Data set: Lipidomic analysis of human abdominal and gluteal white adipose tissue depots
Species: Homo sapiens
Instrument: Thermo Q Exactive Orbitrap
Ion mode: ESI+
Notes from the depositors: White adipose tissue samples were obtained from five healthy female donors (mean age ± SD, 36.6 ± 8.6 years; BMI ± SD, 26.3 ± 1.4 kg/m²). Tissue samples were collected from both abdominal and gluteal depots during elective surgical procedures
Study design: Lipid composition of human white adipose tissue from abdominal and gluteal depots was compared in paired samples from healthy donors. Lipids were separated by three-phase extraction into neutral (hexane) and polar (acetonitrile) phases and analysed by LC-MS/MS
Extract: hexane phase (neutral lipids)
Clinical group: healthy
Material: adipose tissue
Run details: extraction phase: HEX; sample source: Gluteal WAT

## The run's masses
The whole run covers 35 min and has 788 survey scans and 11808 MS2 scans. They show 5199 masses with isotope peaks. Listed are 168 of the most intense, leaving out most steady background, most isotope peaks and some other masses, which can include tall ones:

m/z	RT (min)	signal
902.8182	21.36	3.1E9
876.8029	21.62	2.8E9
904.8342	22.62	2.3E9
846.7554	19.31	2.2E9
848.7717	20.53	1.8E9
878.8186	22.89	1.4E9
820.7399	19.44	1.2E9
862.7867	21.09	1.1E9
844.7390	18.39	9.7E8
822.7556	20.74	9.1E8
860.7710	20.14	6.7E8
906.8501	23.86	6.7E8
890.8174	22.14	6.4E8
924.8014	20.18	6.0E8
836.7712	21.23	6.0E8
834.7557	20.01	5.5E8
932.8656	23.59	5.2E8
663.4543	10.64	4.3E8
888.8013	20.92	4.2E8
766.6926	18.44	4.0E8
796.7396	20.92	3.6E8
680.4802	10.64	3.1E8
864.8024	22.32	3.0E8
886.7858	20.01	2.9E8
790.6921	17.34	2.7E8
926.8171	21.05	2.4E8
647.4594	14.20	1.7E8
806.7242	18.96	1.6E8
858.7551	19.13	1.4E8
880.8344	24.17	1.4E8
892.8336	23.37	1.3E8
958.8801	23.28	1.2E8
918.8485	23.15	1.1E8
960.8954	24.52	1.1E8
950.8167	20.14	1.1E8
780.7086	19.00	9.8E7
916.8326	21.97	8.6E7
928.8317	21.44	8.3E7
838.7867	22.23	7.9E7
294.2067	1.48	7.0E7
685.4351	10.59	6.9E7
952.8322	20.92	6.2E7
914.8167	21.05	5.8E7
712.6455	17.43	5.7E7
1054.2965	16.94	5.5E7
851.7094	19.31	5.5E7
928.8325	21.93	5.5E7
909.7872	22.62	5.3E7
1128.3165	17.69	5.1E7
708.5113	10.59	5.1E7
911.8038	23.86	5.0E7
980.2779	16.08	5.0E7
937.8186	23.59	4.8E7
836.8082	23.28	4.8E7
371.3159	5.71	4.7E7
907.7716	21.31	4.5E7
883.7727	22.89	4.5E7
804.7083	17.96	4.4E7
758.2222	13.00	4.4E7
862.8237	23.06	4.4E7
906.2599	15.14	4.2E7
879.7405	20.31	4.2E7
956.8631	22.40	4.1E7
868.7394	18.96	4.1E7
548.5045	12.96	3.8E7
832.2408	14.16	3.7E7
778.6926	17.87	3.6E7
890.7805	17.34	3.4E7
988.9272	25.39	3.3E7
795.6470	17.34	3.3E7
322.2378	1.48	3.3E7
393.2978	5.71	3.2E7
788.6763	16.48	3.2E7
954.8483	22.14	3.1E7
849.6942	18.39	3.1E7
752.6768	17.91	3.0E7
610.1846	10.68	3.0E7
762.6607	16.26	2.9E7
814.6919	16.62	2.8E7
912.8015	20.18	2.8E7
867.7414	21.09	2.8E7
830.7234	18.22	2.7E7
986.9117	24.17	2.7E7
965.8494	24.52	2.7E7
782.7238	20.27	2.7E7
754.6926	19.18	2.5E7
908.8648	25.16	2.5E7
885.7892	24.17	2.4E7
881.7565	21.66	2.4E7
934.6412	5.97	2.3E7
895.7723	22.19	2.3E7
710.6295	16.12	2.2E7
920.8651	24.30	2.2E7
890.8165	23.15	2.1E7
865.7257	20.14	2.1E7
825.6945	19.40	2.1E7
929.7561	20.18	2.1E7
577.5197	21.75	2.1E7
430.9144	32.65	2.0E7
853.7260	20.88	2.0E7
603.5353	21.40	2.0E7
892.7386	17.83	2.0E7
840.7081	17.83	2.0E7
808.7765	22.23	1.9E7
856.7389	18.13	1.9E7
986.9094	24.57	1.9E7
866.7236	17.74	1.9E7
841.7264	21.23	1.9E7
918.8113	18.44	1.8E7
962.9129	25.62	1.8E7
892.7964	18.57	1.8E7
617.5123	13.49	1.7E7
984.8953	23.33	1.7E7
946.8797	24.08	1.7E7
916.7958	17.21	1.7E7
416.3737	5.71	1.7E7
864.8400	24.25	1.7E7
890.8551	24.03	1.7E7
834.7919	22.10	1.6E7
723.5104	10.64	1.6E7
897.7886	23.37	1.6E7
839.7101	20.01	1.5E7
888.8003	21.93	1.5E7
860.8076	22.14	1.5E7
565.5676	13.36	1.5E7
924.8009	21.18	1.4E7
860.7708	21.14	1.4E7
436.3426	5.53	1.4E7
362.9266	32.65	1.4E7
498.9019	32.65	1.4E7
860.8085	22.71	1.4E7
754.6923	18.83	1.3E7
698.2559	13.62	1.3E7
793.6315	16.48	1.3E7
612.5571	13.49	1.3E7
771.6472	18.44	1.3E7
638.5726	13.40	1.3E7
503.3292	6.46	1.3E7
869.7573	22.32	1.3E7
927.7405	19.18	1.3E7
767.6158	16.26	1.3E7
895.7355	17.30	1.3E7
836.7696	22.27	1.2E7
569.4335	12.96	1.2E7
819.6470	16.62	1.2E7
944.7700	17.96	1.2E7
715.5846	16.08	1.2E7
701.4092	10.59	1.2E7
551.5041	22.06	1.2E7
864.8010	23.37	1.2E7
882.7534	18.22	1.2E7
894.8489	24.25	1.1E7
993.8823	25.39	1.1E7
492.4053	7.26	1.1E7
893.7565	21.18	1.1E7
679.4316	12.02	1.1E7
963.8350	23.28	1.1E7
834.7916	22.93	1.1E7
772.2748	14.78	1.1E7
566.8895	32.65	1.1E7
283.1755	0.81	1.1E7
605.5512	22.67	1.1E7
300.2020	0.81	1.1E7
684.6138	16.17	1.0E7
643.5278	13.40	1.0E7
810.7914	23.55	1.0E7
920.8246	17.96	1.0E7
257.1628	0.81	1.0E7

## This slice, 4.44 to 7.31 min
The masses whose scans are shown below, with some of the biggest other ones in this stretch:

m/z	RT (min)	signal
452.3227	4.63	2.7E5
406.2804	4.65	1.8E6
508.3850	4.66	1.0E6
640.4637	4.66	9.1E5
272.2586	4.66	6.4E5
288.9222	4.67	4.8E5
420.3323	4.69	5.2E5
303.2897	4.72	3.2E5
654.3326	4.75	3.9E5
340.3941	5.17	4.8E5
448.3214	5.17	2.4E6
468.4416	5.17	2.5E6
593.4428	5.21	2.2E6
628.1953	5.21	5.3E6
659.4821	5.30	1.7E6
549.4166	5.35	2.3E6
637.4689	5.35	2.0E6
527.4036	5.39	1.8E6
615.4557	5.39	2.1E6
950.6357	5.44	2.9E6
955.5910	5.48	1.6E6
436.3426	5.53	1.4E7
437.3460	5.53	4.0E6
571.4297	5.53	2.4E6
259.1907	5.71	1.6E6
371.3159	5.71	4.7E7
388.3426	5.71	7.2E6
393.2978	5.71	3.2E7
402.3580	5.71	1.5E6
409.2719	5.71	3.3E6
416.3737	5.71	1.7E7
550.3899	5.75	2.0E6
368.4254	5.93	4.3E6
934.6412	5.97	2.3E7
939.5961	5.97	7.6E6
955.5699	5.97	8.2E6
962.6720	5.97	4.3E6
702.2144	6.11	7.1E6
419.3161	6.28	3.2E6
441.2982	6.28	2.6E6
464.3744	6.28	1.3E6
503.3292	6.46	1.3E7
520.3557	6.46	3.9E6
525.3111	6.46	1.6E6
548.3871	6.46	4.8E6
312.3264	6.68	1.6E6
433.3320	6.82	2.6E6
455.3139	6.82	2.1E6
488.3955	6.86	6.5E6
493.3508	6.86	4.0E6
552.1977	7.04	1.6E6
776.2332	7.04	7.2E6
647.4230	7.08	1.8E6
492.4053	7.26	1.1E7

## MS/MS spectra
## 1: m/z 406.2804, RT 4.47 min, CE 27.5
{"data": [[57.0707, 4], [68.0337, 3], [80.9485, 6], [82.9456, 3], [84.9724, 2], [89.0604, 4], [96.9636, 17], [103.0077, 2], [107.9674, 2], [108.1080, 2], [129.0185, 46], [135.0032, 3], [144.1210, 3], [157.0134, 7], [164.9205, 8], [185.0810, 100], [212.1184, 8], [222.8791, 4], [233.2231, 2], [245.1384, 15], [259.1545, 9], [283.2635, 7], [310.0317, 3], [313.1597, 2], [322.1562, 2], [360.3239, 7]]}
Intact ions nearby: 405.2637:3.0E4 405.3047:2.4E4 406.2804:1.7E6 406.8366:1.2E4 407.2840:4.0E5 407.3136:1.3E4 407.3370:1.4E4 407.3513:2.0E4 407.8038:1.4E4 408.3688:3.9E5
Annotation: Tentatively CCCCCCOC(=O)C(O)(CC(=O)OCCCC)CC(=O)OCCCC or a related isomer (C20H36O7, [M+NH4]+). Class: Carboxylic acids and derivatives.
Chance of each structure for C20H36O7 [M+NH4]+: CCCCCCOC(=O)C(O)(CC(=O)OCCCC)CC(=O)OCCCC, p=41%; CCCCCCOC(=O)CC(O)(CC(=O)OCCCC)C(=O)OCCCC (in silico), p=7%; something else, p=52%
Annotated peaks: 129.0185 = C5H5O4+; 157.0134 = C6H5O5+; 185.0810 = C9H13O4+; 259.1545 = C13H23O5+ loss of C7H17NO2; 283.2635 = C18H35O2+ loss of C2H5NO5

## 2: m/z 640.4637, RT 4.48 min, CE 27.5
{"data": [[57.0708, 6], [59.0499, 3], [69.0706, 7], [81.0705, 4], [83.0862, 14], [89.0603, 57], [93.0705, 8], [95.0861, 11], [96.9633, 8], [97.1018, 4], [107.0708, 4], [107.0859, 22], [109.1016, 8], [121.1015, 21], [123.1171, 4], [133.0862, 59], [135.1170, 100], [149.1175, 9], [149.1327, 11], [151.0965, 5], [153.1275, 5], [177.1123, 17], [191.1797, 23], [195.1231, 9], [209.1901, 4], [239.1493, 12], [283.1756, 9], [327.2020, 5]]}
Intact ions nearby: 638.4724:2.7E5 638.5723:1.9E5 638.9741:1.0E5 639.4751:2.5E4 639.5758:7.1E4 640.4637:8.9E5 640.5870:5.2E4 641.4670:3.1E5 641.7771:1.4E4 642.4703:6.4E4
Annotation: Ion formula probably C32H66NO11+. The call may need more than this one scan.
Annotated peaks: 57.0708 = C4H9+; 69.0706 = C5H9+; 83.0862 = C6H11+; 89.0603 = C4H9O2+; 93.0705 = C7H9+; 95.0861 = C7H11+; 107.0708 = C4H11O3+; 107.0859 = C8H11+; 109.1016 = C8H13+; 133.0862 = C6H13O3+; 149.1175 = C7H17O3+; 149.1327 = C11H17+; 151.0965 = C6H15O4+; 153.1275 = C10H17O+; 177.1123 = C8H17O4+; 191.1797 = C14H23+; 195.1231 = C8H19O5+; 239.1493 = C10H23O6+; 283.1756 = C12H27O7+; 327.2020 = C14H31O8+

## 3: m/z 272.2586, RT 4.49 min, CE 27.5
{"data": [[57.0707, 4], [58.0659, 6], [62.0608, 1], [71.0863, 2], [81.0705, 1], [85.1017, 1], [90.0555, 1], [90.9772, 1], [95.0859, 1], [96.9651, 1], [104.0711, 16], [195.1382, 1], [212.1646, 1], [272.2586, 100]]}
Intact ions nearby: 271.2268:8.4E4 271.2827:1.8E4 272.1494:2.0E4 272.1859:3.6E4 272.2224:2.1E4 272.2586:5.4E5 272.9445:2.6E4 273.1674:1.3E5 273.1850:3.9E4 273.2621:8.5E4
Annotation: Tentatively 2-(Dodecyldimethylammonio)acetate, CCCCCCCCCCCC[N+](C)(C)CC(=O)[O-] or a related isomer (C16H33NO2, [M+H]+). Class: Carboxylic acids and derivatives.
Annotated peaks: 57.0707 = C4H9+; 58.0659 = C3H8N+; 71.0863 = C5H11+; 81.0705 = C6H9+; 85.1017 = C6H13+ loss of C10H21NO2; 90.0555 = C3H8NO2+ loss of C13H26; 104.0711 = C4H10NO2+ loss of C12H24; 272.2586 = C16H34NO2+ (precursor)

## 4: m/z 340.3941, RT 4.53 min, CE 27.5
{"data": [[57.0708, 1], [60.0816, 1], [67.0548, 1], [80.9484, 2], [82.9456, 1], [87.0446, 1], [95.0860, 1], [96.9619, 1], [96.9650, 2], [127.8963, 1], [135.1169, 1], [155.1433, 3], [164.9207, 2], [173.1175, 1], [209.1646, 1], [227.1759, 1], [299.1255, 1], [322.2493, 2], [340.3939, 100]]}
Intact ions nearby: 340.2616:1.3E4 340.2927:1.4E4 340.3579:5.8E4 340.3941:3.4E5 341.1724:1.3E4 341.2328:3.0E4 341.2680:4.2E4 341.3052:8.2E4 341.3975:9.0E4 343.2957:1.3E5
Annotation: Low-mass fragments fit 95.0860 C7H11+, 87.0446 C4H7O2+, 67.0548 C5H7+, 60.0816 C3H10N+.

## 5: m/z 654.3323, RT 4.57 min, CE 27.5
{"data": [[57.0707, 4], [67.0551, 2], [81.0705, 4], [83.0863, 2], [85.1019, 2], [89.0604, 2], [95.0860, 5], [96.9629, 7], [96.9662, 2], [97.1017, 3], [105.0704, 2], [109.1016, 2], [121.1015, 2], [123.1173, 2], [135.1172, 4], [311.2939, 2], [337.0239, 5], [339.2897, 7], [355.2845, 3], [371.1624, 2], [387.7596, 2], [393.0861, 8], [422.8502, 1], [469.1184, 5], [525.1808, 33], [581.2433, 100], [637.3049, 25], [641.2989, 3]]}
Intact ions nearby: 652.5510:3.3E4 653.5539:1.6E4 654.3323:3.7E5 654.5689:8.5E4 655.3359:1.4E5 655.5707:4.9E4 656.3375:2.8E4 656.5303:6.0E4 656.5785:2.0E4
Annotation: Ion formula probably C33H54NO8P2+.
Chance of each structure for C33H50O8P2 [M+NH4]+: CC(C)(C)c1ccc(OP2(=O)OCC3(CO2)COP(=O)(Oc2ccc(C(C)(C)C)cc2C(C)(C)C)OC3)c(C(C)(C)C)c1, p=28%; something else, p=72%
Annotated peaks: 95.0860 = C7H11+; 337.0239 = C11H15O8P2+; 339.2897 = C21H39O3+; 469.1184 = C21H27O8P2+ loss of C12H27N; 525.1808 = C25H35O8P2+ loss of C8H19N; 581.2433 = C29H43O8P2+ loss of C4H11N

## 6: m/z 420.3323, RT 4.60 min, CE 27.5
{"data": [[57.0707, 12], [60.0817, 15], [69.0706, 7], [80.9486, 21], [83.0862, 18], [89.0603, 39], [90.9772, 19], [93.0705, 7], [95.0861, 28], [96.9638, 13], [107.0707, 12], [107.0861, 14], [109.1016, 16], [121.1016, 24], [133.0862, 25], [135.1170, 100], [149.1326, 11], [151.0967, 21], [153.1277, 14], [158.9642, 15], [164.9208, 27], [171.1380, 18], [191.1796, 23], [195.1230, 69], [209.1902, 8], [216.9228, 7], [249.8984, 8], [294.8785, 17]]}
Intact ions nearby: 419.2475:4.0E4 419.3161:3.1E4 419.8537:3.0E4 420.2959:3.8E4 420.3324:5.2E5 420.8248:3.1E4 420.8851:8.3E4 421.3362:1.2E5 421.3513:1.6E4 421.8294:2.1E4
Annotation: Ion formula probably C22H46NO6+.
Annotated peaks: 57.0707 = C4H9+; 69.0706 = C5H9+; 83.0862 = C6H11+; 93.0705 = C7H9+; 95.0861 = C7H11+; 107.0707 = C4H11O3+; 107.0861 = C8H11+; 109.1016 = C8H13+; 149.1326 = C11H17+; 151.0967 = C6H15O4+; 153.1277 = C10H17O+; 171.1380 = C10H19O2+; 191.1796 = C14H23+; 195.1230 = C8H19O5+; 209.1902 = C14H25O+

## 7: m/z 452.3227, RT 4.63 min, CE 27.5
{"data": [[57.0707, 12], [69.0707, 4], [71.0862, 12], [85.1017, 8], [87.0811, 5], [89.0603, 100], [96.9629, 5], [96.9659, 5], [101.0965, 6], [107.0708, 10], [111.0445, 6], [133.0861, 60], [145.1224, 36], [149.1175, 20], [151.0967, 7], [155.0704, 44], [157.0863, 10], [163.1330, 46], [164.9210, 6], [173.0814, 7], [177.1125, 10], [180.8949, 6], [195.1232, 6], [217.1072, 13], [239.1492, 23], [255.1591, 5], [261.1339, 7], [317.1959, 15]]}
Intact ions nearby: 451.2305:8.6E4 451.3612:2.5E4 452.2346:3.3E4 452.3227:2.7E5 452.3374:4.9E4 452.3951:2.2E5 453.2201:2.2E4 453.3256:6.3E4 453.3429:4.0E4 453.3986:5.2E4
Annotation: [M+NH4]+ of C22H42O8, probably Bis[2-(2-butoxyethoxy)ethyl] hexandioate, CCCCOCCOCCOC(=O)CCCCC(=O)OCCOCCOCCCC. The spectrum may be mixed.
Chance of each structure for C22H42O8 [M+NH4]+: Bis[2-(2-butoxyethoxy)ethyl] hexandioate, CCCCOCCOCCOC(=O)CCCCC(=O)OCCOCCOCCCC, p=72%; something else, p=28%
Annotated peaks: 57.0707 = C4H9+ (piece *CCCC); 69.0707 = C5H9+; 71.0862 = C5H11+; 85.1017 = C6H13+; 87.0811 = C5H11O+ (piece *COCCCC); 89.0603 = C4H9O2+; 101.0965 = C6H13O+ (piece *CCOCCCC); 107.0708 = C4H11O3+; 111.0445 = C6H7O2+; 133.0861 = C6H13O3+; 145.1224 = C8H17O2+ (piece *CCOCCOCCCC); 149.1175 = C7H17O3+; 151.0967 = C6H15O4+; 155.0704 = C8H11O3+; 157.0863 = C8H13O3+; 163.1330 = C8H19O3+ (piece *OCCOCCOCCCC); 173.0814 = C8H13O4+; 177.1125 = C8H17O4+; 195.1232 = C8H19O5+; 217.1072 = C10H17O5+; 239.1492 = C10H23O6+

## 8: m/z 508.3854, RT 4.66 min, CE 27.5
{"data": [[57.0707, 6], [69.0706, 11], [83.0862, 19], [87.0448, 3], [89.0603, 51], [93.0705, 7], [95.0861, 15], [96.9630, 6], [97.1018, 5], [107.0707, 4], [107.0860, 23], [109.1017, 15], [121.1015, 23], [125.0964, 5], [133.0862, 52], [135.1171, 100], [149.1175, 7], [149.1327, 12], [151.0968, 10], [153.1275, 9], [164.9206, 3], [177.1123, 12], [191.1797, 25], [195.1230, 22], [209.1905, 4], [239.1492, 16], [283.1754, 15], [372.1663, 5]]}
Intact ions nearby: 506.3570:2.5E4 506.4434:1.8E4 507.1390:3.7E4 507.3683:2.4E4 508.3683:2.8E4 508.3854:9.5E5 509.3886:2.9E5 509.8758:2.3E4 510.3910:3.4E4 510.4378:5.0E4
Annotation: Ion C26H54NO8+, likely [M+NH4]+ of C26H50O8; structure open.
Annotated peaks: 57.0707 = C4H9+; 69.0706 = C5H9+; 83.0862 = C6H11+; 89.0603 = C4H9O2+; 93.0705 = C7H9+; 95.0861 = C7H11+; 97.1018 = C7H13+; 107.0707 = C4H11O3+; 107.0860 = C8H11+; 109.1017 = C8H13+; 125.0964 = C8H13O+; 133.0862 = C6H13O3+; 149.1175 = C7H17O3+; 149.1327 = C11H17+; 151.0968 = C6H15O4+; 153.1275 = C10H17O+; 177.1123 = C8H17O4+; 191.1797 = C14H23+; 195.1230 = C8H19O5+; 209.1905 = C14H25O+; 239.1492 = C10H23O6+; 283.1754 = C12H27O7+

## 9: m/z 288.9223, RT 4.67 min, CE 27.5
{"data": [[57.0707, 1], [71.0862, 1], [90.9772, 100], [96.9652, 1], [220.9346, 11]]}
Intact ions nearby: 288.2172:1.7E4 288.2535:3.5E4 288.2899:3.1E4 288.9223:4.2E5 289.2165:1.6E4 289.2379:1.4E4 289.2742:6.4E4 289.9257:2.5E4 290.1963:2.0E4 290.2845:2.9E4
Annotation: Likely inorganic or metal-containing ion. A better scan would help confirm this.

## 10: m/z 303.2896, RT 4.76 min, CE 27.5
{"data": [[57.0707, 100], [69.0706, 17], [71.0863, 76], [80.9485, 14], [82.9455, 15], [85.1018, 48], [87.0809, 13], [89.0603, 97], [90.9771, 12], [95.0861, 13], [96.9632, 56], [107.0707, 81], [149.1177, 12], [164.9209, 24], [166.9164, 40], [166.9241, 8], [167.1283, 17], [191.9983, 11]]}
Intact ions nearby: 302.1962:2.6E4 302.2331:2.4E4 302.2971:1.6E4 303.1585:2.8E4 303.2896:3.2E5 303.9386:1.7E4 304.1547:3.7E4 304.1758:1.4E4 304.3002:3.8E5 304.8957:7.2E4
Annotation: Ion C18H39O3+, likely [M+H]+ of C18H38O3; structure open. Class: Organooxygen compounds.
Chance of each structure for C18H38O3 [M+H]+: 2-(2-tetradecoxyethoxy)ethanol, CCCCCCCCCCCCCCOCCOCCO, p=49%; something else, p=51%
Annotated peaks: 57.0707 = C4H9+; 69.0706 = C5H9+; 71.0863 = C5H11+; 85.1018 = C6H13+; 87.0809 = C5H11O+; 95.0861 = C7H11+; 107.0707 = C4H11O3+ loss of C14H28; 149.1177 = C7H17O3+ loss of C11H22

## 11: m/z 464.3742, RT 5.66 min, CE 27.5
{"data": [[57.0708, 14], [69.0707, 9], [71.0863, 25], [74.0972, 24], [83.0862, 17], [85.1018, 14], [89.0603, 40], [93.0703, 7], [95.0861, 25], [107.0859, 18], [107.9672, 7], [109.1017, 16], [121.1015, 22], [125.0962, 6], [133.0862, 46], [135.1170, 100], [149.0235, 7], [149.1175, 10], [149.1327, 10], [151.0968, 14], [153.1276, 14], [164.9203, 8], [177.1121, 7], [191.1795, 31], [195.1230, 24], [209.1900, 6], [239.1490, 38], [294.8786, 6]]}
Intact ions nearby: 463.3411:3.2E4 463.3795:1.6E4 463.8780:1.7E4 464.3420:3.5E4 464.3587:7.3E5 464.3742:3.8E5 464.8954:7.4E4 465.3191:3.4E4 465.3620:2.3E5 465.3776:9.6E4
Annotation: Low-mass fragments fit 149.1327 C11H17+, 149.1175 C7H17O3+, 133.0862 C6H13O3+, 125.0962 C8H13O+, 109.1017 C8H13+, 107.0859 C8H11+, 95.0861 C7H11+, 93.0703 C7H9+, 89.0603 C4H9O2+, 85.1018 C6H13+, 83.0862 C6H11+, 74.0972 C4H12N+, 71.0863 C5H11+, 69.0707 C5H9+. Often a marker: 133.0862 (polyethylene glycol unit), 89.0603 (polyethylene glycol unit); isomers are possible. The spectrum may be mixed.

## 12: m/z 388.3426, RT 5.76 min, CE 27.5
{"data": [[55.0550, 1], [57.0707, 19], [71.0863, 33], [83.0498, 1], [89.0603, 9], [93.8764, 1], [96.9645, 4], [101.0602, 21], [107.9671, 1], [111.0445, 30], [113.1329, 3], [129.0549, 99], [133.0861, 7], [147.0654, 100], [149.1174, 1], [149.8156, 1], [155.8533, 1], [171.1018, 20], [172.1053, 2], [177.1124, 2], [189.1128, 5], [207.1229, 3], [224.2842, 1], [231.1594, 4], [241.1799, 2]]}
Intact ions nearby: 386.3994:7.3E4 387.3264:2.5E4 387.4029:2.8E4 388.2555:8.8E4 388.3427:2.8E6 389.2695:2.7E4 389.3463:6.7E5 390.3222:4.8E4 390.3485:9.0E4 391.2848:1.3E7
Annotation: Composition C22H46NO4+; not identified further. Class: Fatty Acyls.
Annotated peaks: 57.0707 = C4H9+; 71.0863 = C5H11+; 101.0602 = C5H9O2+; 111.0445 = C6H7O2+; 129.0549 = C6H9O3+; 147.0654 = C6H11O4+; 171.1018 = C9H15O3+; 189.1128 = C9H17O4+ loss of C13H29N; 231.1594 = C12H23O4+ loss of C10H23N

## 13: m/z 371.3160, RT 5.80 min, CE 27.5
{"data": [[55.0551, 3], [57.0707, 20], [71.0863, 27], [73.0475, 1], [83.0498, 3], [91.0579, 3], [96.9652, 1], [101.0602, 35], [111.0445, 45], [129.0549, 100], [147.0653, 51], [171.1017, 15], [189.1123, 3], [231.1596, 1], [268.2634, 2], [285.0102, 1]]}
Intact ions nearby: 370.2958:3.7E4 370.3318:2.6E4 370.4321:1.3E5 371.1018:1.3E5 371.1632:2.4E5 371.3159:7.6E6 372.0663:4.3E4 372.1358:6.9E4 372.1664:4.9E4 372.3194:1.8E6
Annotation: Comes out with scan 12, and together they fit one molecule, C22H42O4, as [M+NH4]+ there and [M+H]+ here. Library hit: Di(2-ethylhexyl) adipate; C22H42O4; [M+H]+; CCCCC(CC)COC(=O)CCCCC(=O)OCC(CC)CCCC. (Fatty Acyls).
Annotated peaks: 55.0551 = C4H7+; 57.0707 = C4H9+ (piece *CCCC); 71.0863 = C5H11+; 83.0498 = C5H7O+; 101.0602 = C5H9O2+; 111.0445 = C6H7O2+; 129.0549 = C6H9O3+; 147.0653 = C6H11O4+

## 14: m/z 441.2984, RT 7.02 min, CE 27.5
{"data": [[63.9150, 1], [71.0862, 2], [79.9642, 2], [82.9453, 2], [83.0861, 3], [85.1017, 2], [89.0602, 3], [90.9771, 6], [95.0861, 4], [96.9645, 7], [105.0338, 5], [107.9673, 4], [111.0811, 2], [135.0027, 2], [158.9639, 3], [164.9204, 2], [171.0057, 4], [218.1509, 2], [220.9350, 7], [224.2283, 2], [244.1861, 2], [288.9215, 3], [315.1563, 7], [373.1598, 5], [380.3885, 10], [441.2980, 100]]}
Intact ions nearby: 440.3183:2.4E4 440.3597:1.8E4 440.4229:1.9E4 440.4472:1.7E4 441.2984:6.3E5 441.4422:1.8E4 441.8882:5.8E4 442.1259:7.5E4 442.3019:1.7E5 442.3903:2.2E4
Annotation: Ion formula probably C26H42NaO4+. A better scan would help confirm this.

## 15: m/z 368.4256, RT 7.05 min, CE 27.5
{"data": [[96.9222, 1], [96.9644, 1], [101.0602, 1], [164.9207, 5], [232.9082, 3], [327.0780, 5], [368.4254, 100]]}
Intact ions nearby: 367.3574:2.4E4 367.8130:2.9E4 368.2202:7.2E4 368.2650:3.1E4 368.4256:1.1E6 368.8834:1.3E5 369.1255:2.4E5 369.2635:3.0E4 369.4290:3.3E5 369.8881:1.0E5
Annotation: Ion formula probably C25H54N+.

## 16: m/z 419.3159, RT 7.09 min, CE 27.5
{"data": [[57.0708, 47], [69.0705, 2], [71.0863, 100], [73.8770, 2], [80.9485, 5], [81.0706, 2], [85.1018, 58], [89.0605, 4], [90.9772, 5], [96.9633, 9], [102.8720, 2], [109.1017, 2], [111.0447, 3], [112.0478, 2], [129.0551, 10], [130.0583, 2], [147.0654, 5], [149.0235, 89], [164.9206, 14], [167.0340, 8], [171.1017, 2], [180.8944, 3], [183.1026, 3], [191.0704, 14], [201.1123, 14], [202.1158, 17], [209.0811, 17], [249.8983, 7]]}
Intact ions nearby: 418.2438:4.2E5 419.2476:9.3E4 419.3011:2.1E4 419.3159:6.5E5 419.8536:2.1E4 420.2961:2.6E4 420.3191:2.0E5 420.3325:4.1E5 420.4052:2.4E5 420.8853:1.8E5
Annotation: Formula candidates: C26H43O4+ 0.84. If right, neutral C26H42O4, [M+H]+. Assuming C26H43O4+: peaks explained: 209.0811 C11H13O4+, 201.1123 C10H17O4+, 191.0704 C11H11O3+, 167.0340 C8H7O4+, 149.0235 C8H5O3+, 147.0654 C6H11O4+, 129.0551 C6H9O3+, 85.1018 C6H13+, 71.0863 C5H11+, 57.0708 C4H9+. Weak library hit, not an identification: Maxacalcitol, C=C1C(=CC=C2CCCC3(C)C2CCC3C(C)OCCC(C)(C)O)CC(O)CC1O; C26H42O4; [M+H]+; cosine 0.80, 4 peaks. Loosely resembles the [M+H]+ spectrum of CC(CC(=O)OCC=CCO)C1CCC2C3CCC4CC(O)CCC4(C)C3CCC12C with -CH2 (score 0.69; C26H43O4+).

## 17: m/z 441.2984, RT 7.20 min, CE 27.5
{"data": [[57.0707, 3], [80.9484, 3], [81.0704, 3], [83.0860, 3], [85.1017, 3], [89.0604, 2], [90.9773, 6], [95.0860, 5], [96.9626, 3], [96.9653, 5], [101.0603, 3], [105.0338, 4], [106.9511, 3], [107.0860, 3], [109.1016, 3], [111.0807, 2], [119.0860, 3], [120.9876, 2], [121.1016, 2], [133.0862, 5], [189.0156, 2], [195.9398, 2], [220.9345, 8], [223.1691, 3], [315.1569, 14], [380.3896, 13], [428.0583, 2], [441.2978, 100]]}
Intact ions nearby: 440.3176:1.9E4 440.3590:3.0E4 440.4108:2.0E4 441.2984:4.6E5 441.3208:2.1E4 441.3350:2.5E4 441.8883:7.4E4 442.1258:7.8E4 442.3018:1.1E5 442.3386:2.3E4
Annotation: Composition C26H42NaO4+; not identified further. A better scan would help confirm this.

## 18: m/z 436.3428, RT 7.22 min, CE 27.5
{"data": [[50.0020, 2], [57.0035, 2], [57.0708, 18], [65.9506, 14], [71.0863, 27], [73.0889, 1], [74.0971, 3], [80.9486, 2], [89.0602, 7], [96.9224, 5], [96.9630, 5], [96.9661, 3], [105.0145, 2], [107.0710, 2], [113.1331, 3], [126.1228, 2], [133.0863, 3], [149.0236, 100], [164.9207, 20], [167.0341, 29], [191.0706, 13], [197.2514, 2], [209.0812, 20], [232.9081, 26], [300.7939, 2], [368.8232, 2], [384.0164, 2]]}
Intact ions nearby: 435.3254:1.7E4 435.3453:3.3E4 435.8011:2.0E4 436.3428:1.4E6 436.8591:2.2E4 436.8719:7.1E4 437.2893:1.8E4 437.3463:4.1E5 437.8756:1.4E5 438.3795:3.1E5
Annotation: Tentatively Diisononyl phthalate, CC(C)CCCCCCOC(=O)c1ccccc1C(=O)OCCCCCCC(C)C or a related isomer (C26H42O4, [M+NH4]+). Class: Benzene and substituted derivatives.
Chance of each structure for C26H42O4 [M+NH4]+: Diisononyl phthalate, CC(C)CCCCCCOC(=O)c1ccccc1C(=O)OCCCCCCC(C)C, p=27%; 3-O-pentadecyl 1-O-propyl benzene-1,3-dicarboxylate, CCCCCCCCCCCCCCCOC(=O)c1cccc(C(=O)OCCC)c1, p=3%; Dinonyl phthalate, CCCCCCCCCOC(=O)c1ccccc1C(=O)OCCCCCCCCC, p=3%; Octyl decyl phthalate, CCCCCCCCCCOC(=O)c1ccccc1C(=O)OCCCCCCCC, p=3%; something else, p=64%
Annotated peaks: 57.0708 = C4H9+; 71.0863 = C5H11+; 149.0236 = C8H5O3+; 167.0341 = C8H7O4+; 191.0706 = C11H11O3+; 209.0812 = C11H13O4+

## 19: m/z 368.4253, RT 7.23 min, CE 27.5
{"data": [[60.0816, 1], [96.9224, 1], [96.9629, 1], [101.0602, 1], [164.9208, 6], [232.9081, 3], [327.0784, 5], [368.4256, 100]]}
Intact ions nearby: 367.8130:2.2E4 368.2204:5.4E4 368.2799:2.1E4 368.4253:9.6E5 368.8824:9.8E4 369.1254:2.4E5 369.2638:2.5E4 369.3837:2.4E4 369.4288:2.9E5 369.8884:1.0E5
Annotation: Ion formula probably C25H54N+.

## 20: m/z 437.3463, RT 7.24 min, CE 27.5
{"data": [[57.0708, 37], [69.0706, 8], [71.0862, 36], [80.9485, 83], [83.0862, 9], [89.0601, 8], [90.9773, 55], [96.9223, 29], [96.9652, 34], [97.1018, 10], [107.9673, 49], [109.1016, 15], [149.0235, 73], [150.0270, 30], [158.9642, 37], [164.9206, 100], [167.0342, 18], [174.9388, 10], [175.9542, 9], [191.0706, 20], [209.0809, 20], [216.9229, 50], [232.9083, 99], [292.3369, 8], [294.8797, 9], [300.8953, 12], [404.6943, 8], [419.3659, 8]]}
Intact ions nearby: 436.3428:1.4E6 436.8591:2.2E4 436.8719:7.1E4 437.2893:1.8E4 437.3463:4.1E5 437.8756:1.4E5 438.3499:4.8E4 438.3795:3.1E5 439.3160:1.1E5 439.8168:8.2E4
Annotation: Composition C26H46NO4+; not identified further. The selected precursor is its M+1 isotope peak.

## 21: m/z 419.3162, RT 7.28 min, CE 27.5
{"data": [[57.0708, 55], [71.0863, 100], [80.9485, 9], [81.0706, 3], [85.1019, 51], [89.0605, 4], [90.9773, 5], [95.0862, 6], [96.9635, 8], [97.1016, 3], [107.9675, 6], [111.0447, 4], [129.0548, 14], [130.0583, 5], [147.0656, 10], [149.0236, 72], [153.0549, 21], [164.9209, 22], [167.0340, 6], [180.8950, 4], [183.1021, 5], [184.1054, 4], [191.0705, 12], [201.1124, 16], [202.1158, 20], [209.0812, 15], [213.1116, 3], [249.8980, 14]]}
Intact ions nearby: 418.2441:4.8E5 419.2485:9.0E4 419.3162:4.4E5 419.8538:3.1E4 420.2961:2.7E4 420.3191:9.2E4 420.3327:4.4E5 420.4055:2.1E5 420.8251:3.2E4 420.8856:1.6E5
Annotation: Low-mass fragments fit 153.0549 C8H9O3+, 129.0548 C6H9O3+, 95.0862 C7H11+, 85.1019 C6H13+, 71.0863 C5H11+.

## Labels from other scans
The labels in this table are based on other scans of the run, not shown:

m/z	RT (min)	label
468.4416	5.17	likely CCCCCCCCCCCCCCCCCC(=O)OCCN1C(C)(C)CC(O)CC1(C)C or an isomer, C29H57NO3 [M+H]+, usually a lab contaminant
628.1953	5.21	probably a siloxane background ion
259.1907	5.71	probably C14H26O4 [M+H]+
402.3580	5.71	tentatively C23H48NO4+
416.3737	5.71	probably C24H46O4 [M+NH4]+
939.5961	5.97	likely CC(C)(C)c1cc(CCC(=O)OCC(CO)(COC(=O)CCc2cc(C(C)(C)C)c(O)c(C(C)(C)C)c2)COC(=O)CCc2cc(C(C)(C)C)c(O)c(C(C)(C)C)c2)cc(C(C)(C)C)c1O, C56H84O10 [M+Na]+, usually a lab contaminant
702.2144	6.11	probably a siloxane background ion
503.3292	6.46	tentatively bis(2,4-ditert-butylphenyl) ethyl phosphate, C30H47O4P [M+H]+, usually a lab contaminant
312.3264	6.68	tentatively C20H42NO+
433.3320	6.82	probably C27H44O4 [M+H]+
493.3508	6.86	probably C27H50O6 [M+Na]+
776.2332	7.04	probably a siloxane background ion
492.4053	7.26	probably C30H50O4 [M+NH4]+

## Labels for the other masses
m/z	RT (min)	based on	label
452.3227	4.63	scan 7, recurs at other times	likely Bis[2-(2-butoxyethoxy)ethyl] hexandioate, C22H42O8 [M+NH4]+ (the spectrum may be mixed), usually a lab contaminant (perhaps background, or a peak's tail)
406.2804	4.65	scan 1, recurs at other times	tentatively CCCCCCOC(=O)C(O)(CC(=O)OCCCC)CC(=O)OCCCC or an isomer, C20H36O7 [M+NH4]+, usually a lab contaminant (perhaps background, or a peak's tail)
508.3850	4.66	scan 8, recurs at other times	probably C26H50O8 [M+NH4]+ (perhaps background, or a peak's tail)
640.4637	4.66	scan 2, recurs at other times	tentatively C32H66NO11+ (perhaps background, or a peak's tail)
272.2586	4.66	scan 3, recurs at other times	tentatively 2-(Dodecyldimethylammonio)acetate or an isomer, C16H33NO2 [M+H]+, usually a lab contaminant (perhaps background, or a peak's tail)
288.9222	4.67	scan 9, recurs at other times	probably an inorganic or metal-containing ion (perhaps background, or a peak's tail)
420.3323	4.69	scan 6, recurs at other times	tentatively C22H46NO6+ (perhaps background, or a peak's tail)
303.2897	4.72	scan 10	probably C18H38O3 [M+H]+
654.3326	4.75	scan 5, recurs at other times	tentatively C33H54NO8P2+ (perhaps background, or a peak's tail)
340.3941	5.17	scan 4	not assigned
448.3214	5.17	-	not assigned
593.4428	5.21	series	probably a PEG-type polymer or detergent, in a series with steps of C2H4O
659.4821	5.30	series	probably a PEG-type polymer or detergent, in a series with steps of C2H4O
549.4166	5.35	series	probably a PEG-type polymer or detergent, in a series with steps of C2H4O
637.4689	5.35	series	probably a PEG-type polymer or detergent, in a series with steps of C2H4O
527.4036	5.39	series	probably a PEG-type polymer or detergent, in a series with steps of C2H4O
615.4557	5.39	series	probably a PEG-type polymer or detergent, in a series with steps of C2H4O
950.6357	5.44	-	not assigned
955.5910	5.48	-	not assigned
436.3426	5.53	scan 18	tentatively Diisononyl phthalate or an isomer, C26H42O4 [M+NH4]+, usually a lab contaminant
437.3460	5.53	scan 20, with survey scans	probably an isotope peak of 436.3426
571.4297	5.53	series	probably a PEG-type polymer or detergent, in a series with steps of C2H4O
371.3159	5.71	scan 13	putatively Di(2-ethylhexyl) adipate, C22H42O4 [M+H]+, usually a lab contaminant
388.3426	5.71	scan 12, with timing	probably [M+NH4]+ of the molecule that gives 371.3159 (putatively Di(2-ethylhexyl) adipate), usually a lab contaminant
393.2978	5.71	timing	probably [M+Na]+ of the molecule that gives 371.3159 (putatively Di(2-ethylhexyl) adipate), usually a lab contaminant
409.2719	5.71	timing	probably [M+K]+ of the molecule that gives 371.3159 (putatively Di(2-ethylhexyl) adipate), usually a lab contaminant
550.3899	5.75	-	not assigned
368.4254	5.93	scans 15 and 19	tentatively C25H54N+
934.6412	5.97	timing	probably [M+NH4]+ of the molecule that gives 939.5961 (C56H84O10), usually a lab contaminant
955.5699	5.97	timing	probably [M+K]+ of the molecule that gives 939.5961 (C56H84O10), usually a lab contaminant
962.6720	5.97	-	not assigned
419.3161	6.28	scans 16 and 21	not assigned
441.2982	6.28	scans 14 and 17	tentatively C26H42NaO4+
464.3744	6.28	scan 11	not assigned
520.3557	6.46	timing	probably [M+NH4]+ of the molecule that gives 503.3292 (tentatively bis(2,4-ditert-butylphenyl) ethyl phosphate), usually a lab contaminant
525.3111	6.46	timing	probably [M+Na]+ of the molecule that gives 503.3292 (tentatively bis(2,4-ditert-butylphenyl) ethyl phosphate), usually a lab contaminant
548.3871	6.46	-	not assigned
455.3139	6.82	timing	probably [M+Na]+ of the molecule that gives 433.3320 (C27H44O4)
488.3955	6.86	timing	probably [M+NH4]+ of the molecule that gives 493.3508 (C27H50O6)
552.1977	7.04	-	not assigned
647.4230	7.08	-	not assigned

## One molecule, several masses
- At 5.71 min, 4 masses probably come from one molecule, putatively Di(2-ethylhexyl) adipate (C22H42O4), usually a lab contaminant: 371.3159 [M+H]+, 393.2978 [M+Na]+, 388.3426 [M+NH4]+ and 409.2719 [M+K]+.
- At 5.97 min, 3 masses probably come from one molecule, likely CC(C)(C)c1cc(CCC(=O)OCC(CO)(COC(=O)CCc2cc(C(C)(C)C)c(O)c(C(C)(C)C)c2)COC(=O)CCc2cc(C(C)(C)C)c(O)c(C(C)(C)C)c2)cc(C(C)(C)C)c1O (C56H84O10), usually a lab contaminant: 939.5961 [M+Na]+, 934.6412 [M+NH4]+ and 955.5699 [M+K]+.
- At 6.46 min, 3 masses probably come from one molecule, tentatively bis(2,4-ditert-butylphenyl) ethyl phosphate (C30H47O4P), usually a lab contaminant: 503.3292 [M+H]+, 525.3111 [M+Na]+ and 520.3557 [M+NH4]+.
- At 6.82 min, 2 masses probably come from one molecule, C27H44O4: 433.3320 [M+H]+ and 455.3139 [M+Na]+.
- At 6.86 min, 2 masses probably come from one molecule, C27H50O6: 493.3508 [M+Na]+ and 488.3955 [M+NH4]+.